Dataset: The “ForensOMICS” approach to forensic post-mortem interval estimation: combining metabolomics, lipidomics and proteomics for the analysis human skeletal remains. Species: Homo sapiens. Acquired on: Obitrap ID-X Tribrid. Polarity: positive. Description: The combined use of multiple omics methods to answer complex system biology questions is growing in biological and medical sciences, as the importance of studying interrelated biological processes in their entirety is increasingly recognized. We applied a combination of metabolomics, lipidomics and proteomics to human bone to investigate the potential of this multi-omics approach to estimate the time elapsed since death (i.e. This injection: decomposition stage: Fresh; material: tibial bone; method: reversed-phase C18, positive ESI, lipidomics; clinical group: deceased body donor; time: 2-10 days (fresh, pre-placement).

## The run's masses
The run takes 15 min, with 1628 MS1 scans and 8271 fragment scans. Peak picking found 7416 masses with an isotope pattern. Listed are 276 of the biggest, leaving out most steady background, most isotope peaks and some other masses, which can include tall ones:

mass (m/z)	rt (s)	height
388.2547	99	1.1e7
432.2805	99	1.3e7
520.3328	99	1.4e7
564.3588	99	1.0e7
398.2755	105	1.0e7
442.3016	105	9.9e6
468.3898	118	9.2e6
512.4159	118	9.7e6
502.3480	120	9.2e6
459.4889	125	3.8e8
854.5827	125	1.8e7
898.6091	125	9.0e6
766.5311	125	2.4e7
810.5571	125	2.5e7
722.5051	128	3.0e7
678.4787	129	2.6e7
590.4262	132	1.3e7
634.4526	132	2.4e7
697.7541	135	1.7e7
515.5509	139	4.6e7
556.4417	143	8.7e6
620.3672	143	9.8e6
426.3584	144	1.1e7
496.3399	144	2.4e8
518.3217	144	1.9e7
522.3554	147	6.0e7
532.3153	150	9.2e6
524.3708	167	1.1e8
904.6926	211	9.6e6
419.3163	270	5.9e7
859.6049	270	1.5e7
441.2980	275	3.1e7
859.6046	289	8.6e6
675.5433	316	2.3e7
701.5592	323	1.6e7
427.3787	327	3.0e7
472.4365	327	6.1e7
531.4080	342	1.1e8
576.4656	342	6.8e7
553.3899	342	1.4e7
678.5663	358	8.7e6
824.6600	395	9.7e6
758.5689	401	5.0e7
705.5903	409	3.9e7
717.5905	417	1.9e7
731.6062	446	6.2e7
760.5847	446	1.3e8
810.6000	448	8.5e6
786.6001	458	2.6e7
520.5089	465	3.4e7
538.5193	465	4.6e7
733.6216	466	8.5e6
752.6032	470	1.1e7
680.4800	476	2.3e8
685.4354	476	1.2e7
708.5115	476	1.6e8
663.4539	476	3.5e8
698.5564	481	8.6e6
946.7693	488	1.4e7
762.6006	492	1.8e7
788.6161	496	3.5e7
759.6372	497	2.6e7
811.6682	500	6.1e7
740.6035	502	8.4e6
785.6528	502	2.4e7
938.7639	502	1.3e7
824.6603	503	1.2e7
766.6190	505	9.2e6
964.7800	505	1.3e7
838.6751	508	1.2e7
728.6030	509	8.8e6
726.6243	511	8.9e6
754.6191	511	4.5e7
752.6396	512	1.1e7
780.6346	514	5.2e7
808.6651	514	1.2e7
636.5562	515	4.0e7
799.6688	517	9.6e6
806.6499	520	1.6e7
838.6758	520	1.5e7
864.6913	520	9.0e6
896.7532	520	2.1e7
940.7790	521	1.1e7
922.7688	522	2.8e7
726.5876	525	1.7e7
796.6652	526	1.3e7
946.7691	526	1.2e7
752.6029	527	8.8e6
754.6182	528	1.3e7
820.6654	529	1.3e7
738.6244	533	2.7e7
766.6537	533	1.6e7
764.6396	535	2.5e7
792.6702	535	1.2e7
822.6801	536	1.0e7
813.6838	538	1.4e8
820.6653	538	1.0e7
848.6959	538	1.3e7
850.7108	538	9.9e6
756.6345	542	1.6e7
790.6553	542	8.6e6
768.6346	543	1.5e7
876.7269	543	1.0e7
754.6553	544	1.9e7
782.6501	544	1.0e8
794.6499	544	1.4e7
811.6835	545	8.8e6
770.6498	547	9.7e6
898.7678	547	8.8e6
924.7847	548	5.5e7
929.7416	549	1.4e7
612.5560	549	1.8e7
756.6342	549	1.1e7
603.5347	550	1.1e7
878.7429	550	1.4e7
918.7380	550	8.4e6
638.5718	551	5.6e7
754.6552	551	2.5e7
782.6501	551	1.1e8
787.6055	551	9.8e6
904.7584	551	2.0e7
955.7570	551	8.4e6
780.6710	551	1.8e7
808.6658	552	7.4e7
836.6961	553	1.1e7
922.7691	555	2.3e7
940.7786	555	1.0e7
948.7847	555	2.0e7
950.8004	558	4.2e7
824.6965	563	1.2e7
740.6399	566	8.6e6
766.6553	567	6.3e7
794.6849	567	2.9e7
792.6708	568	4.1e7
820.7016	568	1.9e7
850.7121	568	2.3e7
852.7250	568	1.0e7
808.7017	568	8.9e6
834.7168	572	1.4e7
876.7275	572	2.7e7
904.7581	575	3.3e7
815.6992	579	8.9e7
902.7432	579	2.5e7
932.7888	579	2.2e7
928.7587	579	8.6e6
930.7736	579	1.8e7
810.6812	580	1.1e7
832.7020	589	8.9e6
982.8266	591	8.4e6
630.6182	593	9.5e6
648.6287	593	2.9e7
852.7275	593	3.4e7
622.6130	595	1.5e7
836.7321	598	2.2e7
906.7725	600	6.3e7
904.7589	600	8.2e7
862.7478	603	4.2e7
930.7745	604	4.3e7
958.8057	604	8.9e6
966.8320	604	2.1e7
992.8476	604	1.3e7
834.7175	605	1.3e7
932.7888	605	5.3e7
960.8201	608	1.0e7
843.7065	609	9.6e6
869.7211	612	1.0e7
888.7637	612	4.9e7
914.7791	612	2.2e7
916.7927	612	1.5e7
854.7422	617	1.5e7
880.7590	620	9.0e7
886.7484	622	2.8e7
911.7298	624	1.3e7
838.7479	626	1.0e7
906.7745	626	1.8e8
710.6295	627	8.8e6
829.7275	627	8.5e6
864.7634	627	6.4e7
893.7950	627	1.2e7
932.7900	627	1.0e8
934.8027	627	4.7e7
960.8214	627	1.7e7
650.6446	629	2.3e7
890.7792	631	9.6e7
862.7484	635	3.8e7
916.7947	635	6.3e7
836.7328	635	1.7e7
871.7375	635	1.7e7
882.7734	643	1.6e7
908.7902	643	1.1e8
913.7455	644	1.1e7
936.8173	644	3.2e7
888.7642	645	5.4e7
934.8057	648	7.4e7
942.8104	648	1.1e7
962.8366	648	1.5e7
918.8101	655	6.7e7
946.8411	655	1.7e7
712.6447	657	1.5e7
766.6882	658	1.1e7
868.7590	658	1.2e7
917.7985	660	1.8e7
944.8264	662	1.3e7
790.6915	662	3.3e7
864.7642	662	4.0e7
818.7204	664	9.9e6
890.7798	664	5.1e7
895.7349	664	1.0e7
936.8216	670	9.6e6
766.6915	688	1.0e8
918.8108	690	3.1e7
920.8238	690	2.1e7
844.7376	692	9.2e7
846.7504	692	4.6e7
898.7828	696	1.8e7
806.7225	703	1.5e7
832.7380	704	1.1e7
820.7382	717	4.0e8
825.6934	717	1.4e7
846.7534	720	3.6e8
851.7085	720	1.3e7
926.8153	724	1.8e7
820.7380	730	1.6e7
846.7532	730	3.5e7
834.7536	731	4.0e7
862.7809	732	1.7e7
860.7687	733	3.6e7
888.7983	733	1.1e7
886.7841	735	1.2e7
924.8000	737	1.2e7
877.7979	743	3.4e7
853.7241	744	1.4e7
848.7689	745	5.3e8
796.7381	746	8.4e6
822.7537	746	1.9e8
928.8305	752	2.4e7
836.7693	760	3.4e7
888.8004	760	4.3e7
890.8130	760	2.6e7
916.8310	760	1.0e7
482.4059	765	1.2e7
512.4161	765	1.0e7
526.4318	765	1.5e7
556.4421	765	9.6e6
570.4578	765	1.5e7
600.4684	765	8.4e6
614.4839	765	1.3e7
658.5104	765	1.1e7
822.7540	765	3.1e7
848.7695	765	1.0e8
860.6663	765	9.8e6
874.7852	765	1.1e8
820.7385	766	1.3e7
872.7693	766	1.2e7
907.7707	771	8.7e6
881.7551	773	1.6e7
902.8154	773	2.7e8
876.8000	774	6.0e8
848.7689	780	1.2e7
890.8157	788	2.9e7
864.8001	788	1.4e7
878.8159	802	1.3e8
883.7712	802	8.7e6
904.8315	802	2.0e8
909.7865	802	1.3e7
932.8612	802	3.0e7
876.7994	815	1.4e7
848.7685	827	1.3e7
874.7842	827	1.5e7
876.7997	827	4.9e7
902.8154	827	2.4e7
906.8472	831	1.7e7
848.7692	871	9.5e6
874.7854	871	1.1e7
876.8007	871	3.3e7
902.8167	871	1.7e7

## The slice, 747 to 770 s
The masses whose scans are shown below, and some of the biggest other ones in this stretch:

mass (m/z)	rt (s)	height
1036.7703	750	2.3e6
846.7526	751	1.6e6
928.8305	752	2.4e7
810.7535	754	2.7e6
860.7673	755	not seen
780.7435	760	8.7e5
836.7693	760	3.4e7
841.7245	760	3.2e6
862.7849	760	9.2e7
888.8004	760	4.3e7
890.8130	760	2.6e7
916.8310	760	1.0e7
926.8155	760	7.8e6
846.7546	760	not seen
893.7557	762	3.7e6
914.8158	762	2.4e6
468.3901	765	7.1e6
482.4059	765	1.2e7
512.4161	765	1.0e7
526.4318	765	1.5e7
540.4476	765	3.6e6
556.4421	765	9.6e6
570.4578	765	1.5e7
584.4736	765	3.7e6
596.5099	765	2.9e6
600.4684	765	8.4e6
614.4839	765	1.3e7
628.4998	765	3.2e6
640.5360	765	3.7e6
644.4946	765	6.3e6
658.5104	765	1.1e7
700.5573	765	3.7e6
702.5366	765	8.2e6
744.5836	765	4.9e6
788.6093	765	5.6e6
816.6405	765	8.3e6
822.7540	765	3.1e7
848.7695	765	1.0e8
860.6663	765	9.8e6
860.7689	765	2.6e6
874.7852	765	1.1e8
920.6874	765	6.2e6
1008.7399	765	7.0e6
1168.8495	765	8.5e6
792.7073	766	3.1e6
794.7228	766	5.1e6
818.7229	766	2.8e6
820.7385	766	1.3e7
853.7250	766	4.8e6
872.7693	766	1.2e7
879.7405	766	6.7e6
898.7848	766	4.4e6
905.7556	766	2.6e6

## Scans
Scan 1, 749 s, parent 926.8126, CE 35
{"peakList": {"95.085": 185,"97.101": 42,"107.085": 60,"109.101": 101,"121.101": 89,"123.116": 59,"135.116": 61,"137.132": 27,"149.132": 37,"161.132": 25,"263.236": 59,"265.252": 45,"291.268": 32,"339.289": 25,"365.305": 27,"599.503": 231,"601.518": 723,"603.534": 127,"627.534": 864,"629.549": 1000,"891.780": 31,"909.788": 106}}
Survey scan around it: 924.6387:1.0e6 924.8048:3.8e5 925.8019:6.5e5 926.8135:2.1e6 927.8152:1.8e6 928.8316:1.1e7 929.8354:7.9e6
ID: [M+NH4]+ of TG 56:5, C59H104O6 (rule-based lipid annotation).
Assigned peaks:
  909.788: C59H105O6+ (NH3 lost)
  629.549: C41H73O4+
  627.534: C41H71O4+
  603.534: C39H71O4+
  601.518: C39H69O4+
  599.503: C39H67O4+
  265.252: C18H33O+
  263.236: C18H31O+
  135.116: C10H15+
  123.116: C9H15+
  121.101: C9H13+
  109.101: C8H13+
  107.085: C8H11+
  97.101: C7H13+
  95.085: C7H11+

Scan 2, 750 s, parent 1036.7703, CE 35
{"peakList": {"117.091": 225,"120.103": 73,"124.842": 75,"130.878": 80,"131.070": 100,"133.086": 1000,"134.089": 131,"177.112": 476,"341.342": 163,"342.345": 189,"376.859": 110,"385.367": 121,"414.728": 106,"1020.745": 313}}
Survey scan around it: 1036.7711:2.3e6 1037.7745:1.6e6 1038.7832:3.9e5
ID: Tentatively CCCCCCCCCCCCCCCCCCOCCOCCOCCOCCOCCOCCOCCOCCOCCOCCOCCOCCOCCOCCOCCOCCOCCO or a related isomer (C52H106O18, [M+NH4]+).
Assigned peaks:
  385.367: C24H49O3+
  341.342: C22H45O2+
  131.070: C6H11O3+
  117.091: C6H13O2+
Chance of each structure for C52H106O18 [M+NH4]+:
  0.26 CCCCCCCCCCCCCCCCCCOCCOCCOCCOCCOCCOCCOCCOCCOCCOCCOCCOCCOCCOCCOCCOCCOCCO
  0.74 none of these

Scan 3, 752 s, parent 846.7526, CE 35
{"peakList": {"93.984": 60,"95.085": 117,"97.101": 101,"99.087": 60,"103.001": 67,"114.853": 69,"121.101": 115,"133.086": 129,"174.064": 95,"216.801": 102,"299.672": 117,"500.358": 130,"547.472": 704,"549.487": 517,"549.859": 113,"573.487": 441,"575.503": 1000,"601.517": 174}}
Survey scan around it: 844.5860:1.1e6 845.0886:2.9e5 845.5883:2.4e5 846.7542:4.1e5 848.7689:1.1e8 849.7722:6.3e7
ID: Level 3: TG 50:3 | C53H96O6 | [M+NH4]+.
Assigned peaks:
  601.517: C39H69O4+
  575.503: C37H67O4+
  573.487: C37H65O4+
  549.487: C35H65O4+
  547.472: C35H63O4+
  121.101: C9H13+
  97.101: C7H13+
  95.085: C7H11+

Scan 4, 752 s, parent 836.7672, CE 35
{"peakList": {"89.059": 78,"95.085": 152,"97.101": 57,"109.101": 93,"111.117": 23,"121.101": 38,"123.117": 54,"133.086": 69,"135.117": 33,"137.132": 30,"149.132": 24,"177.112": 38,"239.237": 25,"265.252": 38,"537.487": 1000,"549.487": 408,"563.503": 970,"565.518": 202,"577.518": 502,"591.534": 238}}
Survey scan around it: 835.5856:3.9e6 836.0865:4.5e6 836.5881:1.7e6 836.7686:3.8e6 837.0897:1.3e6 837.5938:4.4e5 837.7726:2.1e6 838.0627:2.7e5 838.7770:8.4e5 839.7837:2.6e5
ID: Lipid: TG 49:1 (C52H98O6, [M+NH4]+). Sum composition; the individual chains are not resolved.
Assigned peaks:
  591.534: C38H71O4+
  577.518: C37H69O4+
  565.518: C36H69O4+
  563.503: C36H67O4+
  549.487: C35H65O4+
  537.487: C34H65O4+
  123.117: C9H15+
  109.101: C8H13+
  97.101: C7H13+
  95.085: C7H11+

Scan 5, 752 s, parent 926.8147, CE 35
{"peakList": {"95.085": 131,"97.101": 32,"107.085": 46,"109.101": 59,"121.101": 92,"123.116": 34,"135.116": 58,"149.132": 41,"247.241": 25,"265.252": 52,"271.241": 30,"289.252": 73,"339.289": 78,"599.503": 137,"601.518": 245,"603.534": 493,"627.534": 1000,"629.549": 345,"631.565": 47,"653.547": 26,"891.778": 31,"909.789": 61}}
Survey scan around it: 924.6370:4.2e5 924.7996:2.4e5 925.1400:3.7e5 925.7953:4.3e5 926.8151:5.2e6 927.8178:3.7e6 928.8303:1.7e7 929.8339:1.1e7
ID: [M+NH4]+ of TG 56:5, C59H104O6 (rule-based lipid annotation).
Assigned peaks:
  909.789: C59H105O6+ (NH3 lost)
  631.565: C41H75O4+
  629.549: C41H73O4+
  627.534: C41H71O4+
  603.534: C39H71O4+
  601.518: C39H69O4+
  599.503: C39H67O4+
  339.289: C21H39O3+
  289.252: C20H33O+
  265.252: C18H33O+
  149.132: C11H17+
  135.116: C10H15+
  121.101: C9H13+
  109.101: C8H13+
  107.085: C8H11+
  95.085: C7H11+

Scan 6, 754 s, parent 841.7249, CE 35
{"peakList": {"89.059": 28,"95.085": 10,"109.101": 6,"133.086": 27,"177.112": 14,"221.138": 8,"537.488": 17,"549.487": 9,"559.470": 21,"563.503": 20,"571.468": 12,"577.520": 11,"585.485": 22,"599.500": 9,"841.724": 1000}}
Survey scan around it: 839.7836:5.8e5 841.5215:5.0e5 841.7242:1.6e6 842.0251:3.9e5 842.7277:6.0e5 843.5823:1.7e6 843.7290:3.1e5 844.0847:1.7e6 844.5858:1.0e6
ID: Comes out with scan 4, and the two masses fit one molecule, C52H98O6, as [M+NH4]+ there and [M+Na]+ here. The ion is then C52H98NaO6+.
Assigned peaks:
  841.724: C52H98NaO6+ precursor
  599.500: C37H68NaO4+
  585.485: C36H66NaO4+
  577.520: C37H69O4+
  571.468: C35H64NaO4+
  563.503: C36H67O4+
  549.487: C35H65O4+
  537.488: C34H65O4+
  109.101: C8H13+
  95.085: C7H11+

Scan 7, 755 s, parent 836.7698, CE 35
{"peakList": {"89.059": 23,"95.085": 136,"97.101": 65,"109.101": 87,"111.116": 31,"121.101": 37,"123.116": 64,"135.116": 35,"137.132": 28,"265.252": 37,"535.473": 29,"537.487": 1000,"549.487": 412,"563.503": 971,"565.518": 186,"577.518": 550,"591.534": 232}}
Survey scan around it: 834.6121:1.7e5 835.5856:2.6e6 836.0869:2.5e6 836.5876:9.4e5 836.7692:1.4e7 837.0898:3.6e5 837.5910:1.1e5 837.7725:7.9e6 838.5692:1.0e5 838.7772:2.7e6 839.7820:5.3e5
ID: Level 3: TG 49:1 | C52H98O6 | [M+NH4]+. Only the total of carbons and double bonds is known.
Assigned peaks:
  591.534: C38H71O4+
  577.518: C37H69O4+
  565.518: C36H69O4+
  563.503: C36H67O4+
  549.487: C35H65O4+
  537.487: C34H65O4+
  123.116: C9H15+
  109.101: C8H13+
  97.101: C7H13+
  95.085: C7H11+

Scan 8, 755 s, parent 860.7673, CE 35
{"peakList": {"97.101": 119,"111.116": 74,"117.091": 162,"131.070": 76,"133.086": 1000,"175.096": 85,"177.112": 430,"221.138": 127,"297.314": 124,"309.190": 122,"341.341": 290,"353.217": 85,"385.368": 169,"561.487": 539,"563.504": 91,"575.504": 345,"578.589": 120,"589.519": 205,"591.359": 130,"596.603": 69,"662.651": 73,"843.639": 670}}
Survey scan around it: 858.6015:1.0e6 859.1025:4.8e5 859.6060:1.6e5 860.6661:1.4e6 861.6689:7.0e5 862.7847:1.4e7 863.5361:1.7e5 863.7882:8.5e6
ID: Level 3: TG 51:3 | C54H98O6 | [M+NH4]+.
Assigned peaks:
  589.519: C38H69O4+
  575.504: C37H67O4+
  563.504: C36H67O4+
  561.487: C36H65O4+
  385.368: C24H49O3+
  341.341: C22H45O2+
  297.314: C20H41O+
  175.096: C8H15O4+
  131.070: C6H11O3+
  117.091: C6H13O2+
  111.116: C8H15+
  97.101: C7H13+

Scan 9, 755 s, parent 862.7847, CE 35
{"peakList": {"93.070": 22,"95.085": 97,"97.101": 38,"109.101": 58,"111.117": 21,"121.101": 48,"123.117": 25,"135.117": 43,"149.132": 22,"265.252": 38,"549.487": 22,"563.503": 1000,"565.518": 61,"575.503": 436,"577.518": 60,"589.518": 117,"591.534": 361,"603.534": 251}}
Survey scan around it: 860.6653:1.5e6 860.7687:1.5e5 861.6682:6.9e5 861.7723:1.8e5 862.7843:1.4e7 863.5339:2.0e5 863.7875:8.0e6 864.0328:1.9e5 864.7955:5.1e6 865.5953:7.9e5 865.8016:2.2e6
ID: Level 3: TG 51:2 | C54H100O6 | [M+NH4]+. Sum composition; the individual chains are not resolved.
Assigned peaks:
  603.534: C39H71O4+
  591.534: C38H71O4+
  589.518: C38H69O4+
  577.518: C37H69O4+
  575.503: C37H67O4+
  565.518: C36H69O4+
  563.503: C36H67O4+
  135.117: C10H15+
  121.101: C9H13+
  109.101: C8H13+
  95.085: C7H11+

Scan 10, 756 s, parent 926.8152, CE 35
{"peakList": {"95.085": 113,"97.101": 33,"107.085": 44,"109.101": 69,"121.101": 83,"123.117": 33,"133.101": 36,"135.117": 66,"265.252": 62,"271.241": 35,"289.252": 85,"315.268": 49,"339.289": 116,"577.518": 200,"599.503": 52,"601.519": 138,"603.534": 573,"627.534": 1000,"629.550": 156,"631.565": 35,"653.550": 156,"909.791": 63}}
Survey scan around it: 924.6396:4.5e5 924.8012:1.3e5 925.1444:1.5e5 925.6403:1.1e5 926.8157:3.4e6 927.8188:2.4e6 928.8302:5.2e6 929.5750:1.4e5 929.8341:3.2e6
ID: Level 3: TG 56:5 | C59H104O6 | [M+NH4]+.
Assigned peaks:
  909.791: C59H105O6+ (NH3 lost)
  653.550: C43H73O4+
  629.550: C41H73O4+
  627.534: C41H71O4+
  603.534: C39H71O4+
  601.519: C39H69O4+
  599.503: C39H67O4+
  577.518: C37H69O4+
  339.289: C21H39O3+
  315.268: C22H35O+
  289.252: C20H33O+
  265.252: C18H33O+
  135.117: C10H15+
  121.101: C9H13+
  109.101: C8H13+
  107.085: C8H11+
  95.085: C7H11+

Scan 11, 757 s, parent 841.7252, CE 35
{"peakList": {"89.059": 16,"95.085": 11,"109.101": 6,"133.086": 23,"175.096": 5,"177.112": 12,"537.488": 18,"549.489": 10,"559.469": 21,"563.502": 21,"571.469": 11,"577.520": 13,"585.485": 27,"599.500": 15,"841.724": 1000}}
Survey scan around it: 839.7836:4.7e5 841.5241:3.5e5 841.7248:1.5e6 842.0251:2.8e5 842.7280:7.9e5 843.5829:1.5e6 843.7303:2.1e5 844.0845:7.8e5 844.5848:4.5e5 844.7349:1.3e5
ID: Comes out with scan 4, and together they fit one molecule, C52H98O6, as [M+NH4]+ there and [M+Na]+ here. That would make the ion C52H98NaO6+.
Assigned peaks:
  841.724: C52H98NaO6+ precursor
  599.500: C37H68NaO4+
  585.485: C36H66NaO4+
  577.520: C37H69O4+
  571.469: C35H64NaO4+
  563.502: C36H67O4+
  549.489: C35H65O4+
  537.488: C34H65O4+
  175.096: C8H15O4+
  109.101: C8H13+
  95.085: C7H11+

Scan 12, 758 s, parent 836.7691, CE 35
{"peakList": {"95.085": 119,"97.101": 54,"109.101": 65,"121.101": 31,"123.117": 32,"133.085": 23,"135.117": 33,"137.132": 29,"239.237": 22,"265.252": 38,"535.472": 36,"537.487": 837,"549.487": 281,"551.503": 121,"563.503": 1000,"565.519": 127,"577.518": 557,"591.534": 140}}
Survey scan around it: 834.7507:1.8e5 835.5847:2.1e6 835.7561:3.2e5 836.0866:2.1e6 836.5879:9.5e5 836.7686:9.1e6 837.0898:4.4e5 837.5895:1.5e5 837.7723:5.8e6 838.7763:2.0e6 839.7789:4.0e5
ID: Level 3: TG 49:1 | C52H98O6 | [M+NH4]+.
Assigned peaks:
  591.534: C38H71O4+
  577.518: C37H69O4+
  565.519: C36H69O4+
  563.503: C36H67O4+
  551.503: C35H67O4+
  549.487: C35H65O4+
  537.487: C34H65O4+
  109.101: C8H13+
  97.101: C7H13+
  95.085: C7H11+

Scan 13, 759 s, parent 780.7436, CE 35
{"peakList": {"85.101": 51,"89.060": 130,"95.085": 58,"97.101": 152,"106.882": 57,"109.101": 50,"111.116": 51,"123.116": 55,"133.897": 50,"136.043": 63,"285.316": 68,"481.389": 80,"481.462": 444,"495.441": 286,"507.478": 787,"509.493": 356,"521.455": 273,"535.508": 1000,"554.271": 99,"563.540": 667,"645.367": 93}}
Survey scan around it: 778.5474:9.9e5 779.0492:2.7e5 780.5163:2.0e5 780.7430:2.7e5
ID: Likely formula C49H94O5 ([M+NH4]+, ion C49H98NO5+). Likely class: Glycerolipids.
Assigned peaks:
  563.540: C37H71O3+
  535.508: C35H67O3+
  509.493: C33H65O3+
  507.478: C33H63O3+
  495.441: C31H59O4+
  481.462: C31H61O3+
  285.316: C19H41O+
  123.116: C9H15+
  111.116: C8H15+
  109.101: C8H13+
  97.101: C7H13+
  95.085: C7H11+
  85.101: C6H13+

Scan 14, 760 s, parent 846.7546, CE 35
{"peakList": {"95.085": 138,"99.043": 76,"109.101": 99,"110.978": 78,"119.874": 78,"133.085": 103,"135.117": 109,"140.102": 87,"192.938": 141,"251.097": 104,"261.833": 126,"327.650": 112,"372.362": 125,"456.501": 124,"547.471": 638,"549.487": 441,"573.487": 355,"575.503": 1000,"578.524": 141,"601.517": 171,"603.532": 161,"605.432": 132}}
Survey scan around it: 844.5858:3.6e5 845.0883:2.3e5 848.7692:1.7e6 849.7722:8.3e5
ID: Level 3: TG 50:3 | C53H96O6 | [M+NH4]+.
Assigned peaks:
  603.532: C39H71O4+
  601.517: C39H69O4+
  575.503: C37H67O4+
  573.487: C37H65O4+
  549.487: C35H65O4+
  547.471: C35H63O4+
  372.362: C26H46N+
  135.117: C10H15+
  109.101: C8H13+
  99.043: C5H7O2+
  95.085: C7H11+

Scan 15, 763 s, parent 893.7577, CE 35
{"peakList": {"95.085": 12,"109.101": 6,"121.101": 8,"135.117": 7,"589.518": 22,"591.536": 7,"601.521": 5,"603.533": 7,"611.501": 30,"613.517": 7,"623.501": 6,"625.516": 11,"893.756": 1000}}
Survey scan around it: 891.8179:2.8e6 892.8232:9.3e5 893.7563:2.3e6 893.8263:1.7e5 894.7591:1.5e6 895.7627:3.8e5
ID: Likely formula C56H102O6 ([M+Na]+, ion C56H102NaO6+). Likely class: Glycerolipids.
Assigned peaks:
  893.756: C56H102NaO6+ precursor
  623.501: C39H68NaO4+
  591.536: C38H71O4+
  589.518: C38H69O4+
  135.117: C10H15+
  121.101: C9H13+
  109.101: C8H13+
  95.085: C7H11+

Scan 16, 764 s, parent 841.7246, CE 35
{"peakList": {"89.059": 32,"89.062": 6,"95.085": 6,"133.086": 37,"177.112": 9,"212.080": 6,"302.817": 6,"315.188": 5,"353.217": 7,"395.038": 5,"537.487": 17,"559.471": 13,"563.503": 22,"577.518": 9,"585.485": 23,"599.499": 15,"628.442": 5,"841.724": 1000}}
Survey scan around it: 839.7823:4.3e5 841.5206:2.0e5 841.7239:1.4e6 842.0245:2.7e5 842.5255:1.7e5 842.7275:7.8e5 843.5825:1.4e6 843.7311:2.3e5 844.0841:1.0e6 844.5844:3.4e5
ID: Appears at about the same time as scan 4, and together they fit one molecule, C52H98O6, as [M+NH4]+ there and [M+Na]+ here. The ion is then C52H98NaO6+.
Assigned peaks:
  841.724: C52H98NaO6+ precursor
  599.499: C37H68NaO4+
  585.485: C36H66NaO4+
  577.518: C37H69O4+
  563.503: C36H67O4+
  559.471: C36H63O4+
  537.487: C34H65O4+
  95.085: C7H11+

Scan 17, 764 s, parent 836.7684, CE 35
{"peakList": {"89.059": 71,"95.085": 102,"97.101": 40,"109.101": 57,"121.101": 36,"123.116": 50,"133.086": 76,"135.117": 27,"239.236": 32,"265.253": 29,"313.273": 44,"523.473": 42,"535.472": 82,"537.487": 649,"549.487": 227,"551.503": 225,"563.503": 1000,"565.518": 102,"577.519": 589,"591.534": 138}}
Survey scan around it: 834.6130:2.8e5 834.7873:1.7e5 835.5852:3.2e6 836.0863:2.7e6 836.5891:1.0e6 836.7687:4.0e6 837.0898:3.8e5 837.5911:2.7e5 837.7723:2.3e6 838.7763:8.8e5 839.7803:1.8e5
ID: Lipid: TG 49:1 (C52H98O6, [M+NH4]+).
Assigned peaks:
  591.534: C38H71O4+
  577.519: C37H69O4+
  565.518: C36H69O4+
  563.503: C36H67O4+
  551.503: C35H67O4+
  549.487: C35H65O4+
  537.487: C34H65O4+
  535.472: C34H63O4+
  523.473: C33H63O4+
  313.273: C19H37O3+
  123.116: C9H15+
  109.101: C8H13+
  97.101: C7H13+
  95.085: C7H11+

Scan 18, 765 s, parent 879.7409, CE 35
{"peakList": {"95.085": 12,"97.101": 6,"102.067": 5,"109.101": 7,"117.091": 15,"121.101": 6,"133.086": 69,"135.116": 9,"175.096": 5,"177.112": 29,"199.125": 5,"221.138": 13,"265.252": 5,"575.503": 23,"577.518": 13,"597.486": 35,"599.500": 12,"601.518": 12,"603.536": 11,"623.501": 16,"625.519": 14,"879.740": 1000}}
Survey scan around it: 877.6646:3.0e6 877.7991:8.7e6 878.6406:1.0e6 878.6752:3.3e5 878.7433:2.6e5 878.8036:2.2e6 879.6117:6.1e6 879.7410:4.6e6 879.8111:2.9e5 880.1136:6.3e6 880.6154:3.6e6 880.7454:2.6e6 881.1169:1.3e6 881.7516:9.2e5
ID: Likely formula C55H100O6 ([M+Na]+, ion C55H100NaO6+). Likely class: Glycerolipids.
Assigned peaks:
  879.740: C55H100NaO6+ precursor
  625.519: C41H69O4+
  623.501: C39H68NaO4+
  601.518: C39H69O4+
  575.503: C37H67O4+
  265.252: C18H33O+
  175.096: C8H15O4+
  135.116: C10H15+
  121.101: C9H13+
  117.091: C6H13O2+
  109.101: C8H13+
  97.101: C7H13+
  95.085: C7H11+

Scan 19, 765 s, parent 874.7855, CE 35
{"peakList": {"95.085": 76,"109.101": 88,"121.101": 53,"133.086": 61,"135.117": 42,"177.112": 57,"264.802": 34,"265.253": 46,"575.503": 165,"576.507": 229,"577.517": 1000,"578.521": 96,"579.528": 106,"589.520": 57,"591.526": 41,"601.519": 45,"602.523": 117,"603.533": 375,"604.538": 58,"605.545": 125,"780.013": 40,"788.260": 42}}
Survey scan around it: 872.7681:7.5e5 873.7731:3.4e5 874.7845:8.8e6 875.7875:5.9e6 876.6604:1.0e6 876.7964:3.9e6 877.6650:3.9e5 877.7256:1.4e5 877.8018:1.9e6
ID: Appears at about the same time as scan 18, and the two masses fit one molecule, C55H100O6, as [M+Na]+ there and [M+NH4]+ here. Lipid: TG 52:3 (C55H100O6, [M+NH4]+).
Assigned peaks:
  603.533: C39H71O4+
  601.519: C39H69O4+
  589.520: C38H69O4+
  577.517: C37H69O4+
  575.503: C37H67O4+
  265.253: C18H33O+
  135.117: C10H15+
  121.101: C9H13+
  109.101: C8H13+
  95.085: C7H11+

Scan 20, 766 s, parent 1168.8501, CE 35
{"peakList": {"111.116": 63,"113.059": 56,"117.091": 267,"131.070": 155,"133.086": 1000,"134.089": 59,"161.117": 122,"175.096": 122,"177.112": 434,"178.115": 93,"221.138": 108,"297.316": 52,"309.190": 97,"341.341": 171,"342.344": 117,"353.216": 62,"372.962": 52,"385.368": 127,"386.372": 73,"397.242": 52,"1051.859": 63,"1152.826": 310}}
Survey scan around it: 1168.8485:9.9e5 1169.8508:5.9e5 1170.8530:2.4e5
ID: Tentatively CCCCCCCCCCCCCCCCCCOCCOCCOCCOCCOCCOCCOCCOCCOCCOCCOCCOCCOCCOCCOCCOCCOCCOCCOCCOCCO or a related isomer (C58H118O21, [M+NH4]+).
Assigned peaks:
  397.242: C18H37O9+
  385.368: C24H49O3+
  353.216: C16H33O8+
  341.341: C22H45O2+
  309.190: C14H29O7+
  221.138: C10H21O5+
  175.096: C8H15O4+
  161.117: C8H17O3+
  131.070: C6H11O3+
  117.091: C6H13O2+
  113.059: C6H9O2+
  111.116: C8H15+
Chance of each structure for C58H118O21 [M+NH4]+:
  0.33 CCCCCCCCCCCCCCCCCCOCCOCCOCCOCCOCCOCCOCCOCCOCCOCCOCCOCCOCCOCCOCCOCCOCCOCCOCCOCCO
  0.67 none of these

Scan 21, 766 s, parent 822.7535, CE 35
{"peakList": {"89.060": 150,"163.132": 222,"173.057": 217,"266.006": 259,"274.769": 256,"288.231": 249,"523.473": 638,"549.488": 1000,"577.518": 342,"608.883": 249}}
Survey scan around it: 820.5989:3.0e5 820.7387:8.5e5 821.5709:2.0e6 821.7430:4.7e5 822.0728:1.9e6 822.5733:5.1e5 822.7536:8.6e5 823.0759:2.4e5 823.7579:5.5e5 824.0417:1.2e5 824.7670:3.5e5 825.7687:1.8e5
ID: The ion is C51H100NO6+. Likely class: Glycerolipids.
Assigned peaks:
  577.518: C37H69O4+
  549.488: C35H65O4+
  523.473: C33H63O4+
  288.231: C19H30NO+
  163.132: C8H19O3+

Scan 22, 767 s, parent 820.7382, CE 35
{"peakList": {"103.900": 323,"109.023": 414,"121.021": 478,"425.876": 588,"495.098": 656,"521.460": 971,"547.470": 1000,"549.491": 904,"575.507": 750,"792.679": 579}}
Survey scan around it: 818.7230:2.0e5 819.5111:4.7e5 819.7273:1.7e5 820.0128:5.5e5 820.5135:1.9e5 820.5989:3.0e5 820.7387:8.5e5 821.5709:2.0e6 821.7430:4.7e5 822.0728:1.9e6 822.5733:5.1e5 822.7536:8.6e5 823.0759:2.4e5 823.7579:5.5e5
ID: Likely formula C51H94O6 ([M+NH4]+, ion C51H98NO6+).

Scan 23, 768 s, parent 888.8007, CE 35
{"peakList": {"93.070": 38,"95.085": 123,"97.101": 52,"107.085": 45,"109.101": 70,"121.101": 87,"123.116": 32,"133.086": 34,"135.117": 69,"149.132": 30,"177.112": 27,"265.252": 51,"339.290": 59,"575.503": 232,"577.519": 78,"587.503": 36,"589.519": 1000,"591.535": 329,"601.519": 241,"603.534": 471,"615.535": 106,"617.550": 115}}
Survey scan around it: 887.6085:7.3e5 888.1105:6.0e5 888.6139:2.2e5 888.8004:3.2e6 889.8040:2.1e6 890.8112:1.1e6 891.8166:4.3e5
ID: Elutes with scan 15, and the two masses fit one molecule, C56H102O6, as [M+Na]+ there and [M+NH4]+ here. Lipid: TG 53:3 (C56H102O6, [M+NH4]+).
Assigned peaks:
  617.550: C40H73O4+
  615.535: C40H71O4+
  603.534: C39H71O4+
  601.519: C39H69O4+
  591.535: C38H71O4+
  589.519: C38H69O4+
  577.519: C37H69O4+
  575.503: C37H67O4+
  339.290: C21H39O3+
  265.252: C18H33O+
  135.117: C10H15+
  121.101: C9H13+
  109.101: C8H13+
  107.085: C8H11+
  97.101: C7H13+
  95.085: C7H11+

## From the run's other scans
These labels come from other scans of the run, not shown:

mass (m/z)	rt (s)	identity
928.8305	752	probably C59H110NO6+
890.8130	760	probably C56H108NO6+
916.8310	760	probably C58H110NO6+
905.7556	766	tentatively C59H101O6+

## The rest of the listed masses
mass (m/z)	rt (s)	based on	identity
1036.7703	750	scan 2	tentatively CCCCCCCCCCCCCCCCCCOCCOCCOCCOCCOCCOCCOCCOCCOCCOCCOCCOCCOCCOCCOCCOCCOCCO or an isomer, C52H106O18 [M+NH4]+, usually a lab contaminant
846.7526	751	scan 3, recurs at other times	TG 50:3, C53H96O6 [M+NH4]+ (perhaps background, or a peak's tail)
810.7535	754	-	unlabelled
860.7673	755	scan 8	TG 51:3, C54H98O6 [M+NH4]+ (not in the survey scan, so doubtful)
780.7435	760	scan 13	probably C49H94O5 [M+NH4]+
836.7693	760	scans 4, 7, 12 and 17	TG 49:1, C52H98O6 [M+NH4]+
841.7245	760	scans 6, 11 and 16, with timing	probably [M+Na]+ of the molecule that gives 836.7693 (TG 49:1)
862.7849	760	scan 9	TG 51:2, C54H100O6 [M+NH4]+
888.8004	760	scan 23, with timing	probably [M+NH4]+ of the molecule that gives 893.7557 (C56H102O6)
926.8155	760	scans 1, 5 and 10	TG 56:5, C59H104O6 [M+NH4]+
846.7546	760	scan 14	TG 50:3, C53H96O6 [M+NH4]+ (not in the survey scan, so doubtful)
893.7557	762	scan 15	probably C56H102O6 [M+Na]+
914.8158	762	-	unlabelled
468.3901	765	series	likely an ethoxylated polymer, in a series 44.026 Da apart in neutral mass
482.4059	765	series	likely an ethoxylated polymer, in a series 44.026 Da apart in neutral mass
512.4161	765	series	likely an ethoxylated polymer, in a series 44.026 Da apart in neutral mass
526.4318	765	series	likely an ethoxylated polymer, in a series 44.026 Da apart in neutral mass
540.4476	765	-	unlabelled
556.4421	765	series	likely an ethoxylated polymer, in a series 44.026 Da apart in neutral mass
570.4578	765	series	likely an ethoxylated polymer, in a series 44.026 Da apart in neutral mass
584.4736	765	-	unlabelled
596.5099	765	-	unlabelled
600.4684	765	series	likely an ethoxylated polymer, in a series 44.026 Da apart in neutral mass
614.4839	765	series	likely an ethoxylated polymer, in a series 44.026 Da apart in neutral mass
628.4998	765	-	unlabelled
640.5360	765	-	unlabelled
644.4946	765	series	likely an ethoxylated polymer, in a series 44.026 Da apart in neutral mass
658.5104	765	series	likely an ethoxylated polymer, in a series 44.026 Da apart in neutral mass
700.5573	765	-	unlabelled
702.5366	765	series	likely an ethoxylated polymer, in a series 44.026 Da apart in neutral mass
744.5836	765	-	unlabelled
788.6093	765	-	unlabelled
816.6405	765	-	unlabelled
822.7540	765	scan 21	C51H100NO6+
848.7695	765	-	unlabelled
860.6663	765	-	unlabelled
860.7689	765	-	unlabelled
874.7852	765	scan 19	TG 52:3, C55H100O6 [M+NH4]+
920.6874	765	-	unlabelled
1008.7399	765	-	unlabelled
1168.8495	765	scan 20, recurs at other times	tentatively CCCCCCCCCCCCCCCCCCOCCOCCOCCOCCOCCOCCOCCOCCOCCOCCOCCOCCOCCOCCOCCOCCOCCOCCOCCOCCO or an isomer, C58H118O21 [M+NH4]+, usually a lab contaminant (perhaps background, or a peak's tail)
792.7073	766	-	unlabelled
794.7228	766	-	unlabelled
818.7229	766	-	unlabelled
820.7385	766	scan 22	probably C51H94O6 [M+NH4]+
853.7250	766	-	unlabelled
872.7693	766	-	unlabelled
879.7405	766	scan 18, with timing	probably [M+Na]+ of the molecule that gives 874.7852 (TG 52:3)
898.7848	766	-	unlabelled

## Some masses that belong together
- At 760 s, 2 masses probably come from one molecule, TG 49:1 (C52H98O6): 836.7693 [M+NH4]+ and 841.7245 [M+Na]+.
- At 762 s, 2 masses probably come from one molecule, C56H102O6: 893.7557 [M+Na]+ and 888.8004 [M+NH4]+.
- At 765 s, 2 masses probably come from one molecule, TG 52:3 (C55H100O6): 874.7852 [M+NH4]+ and 879.7405 [M+Na]+.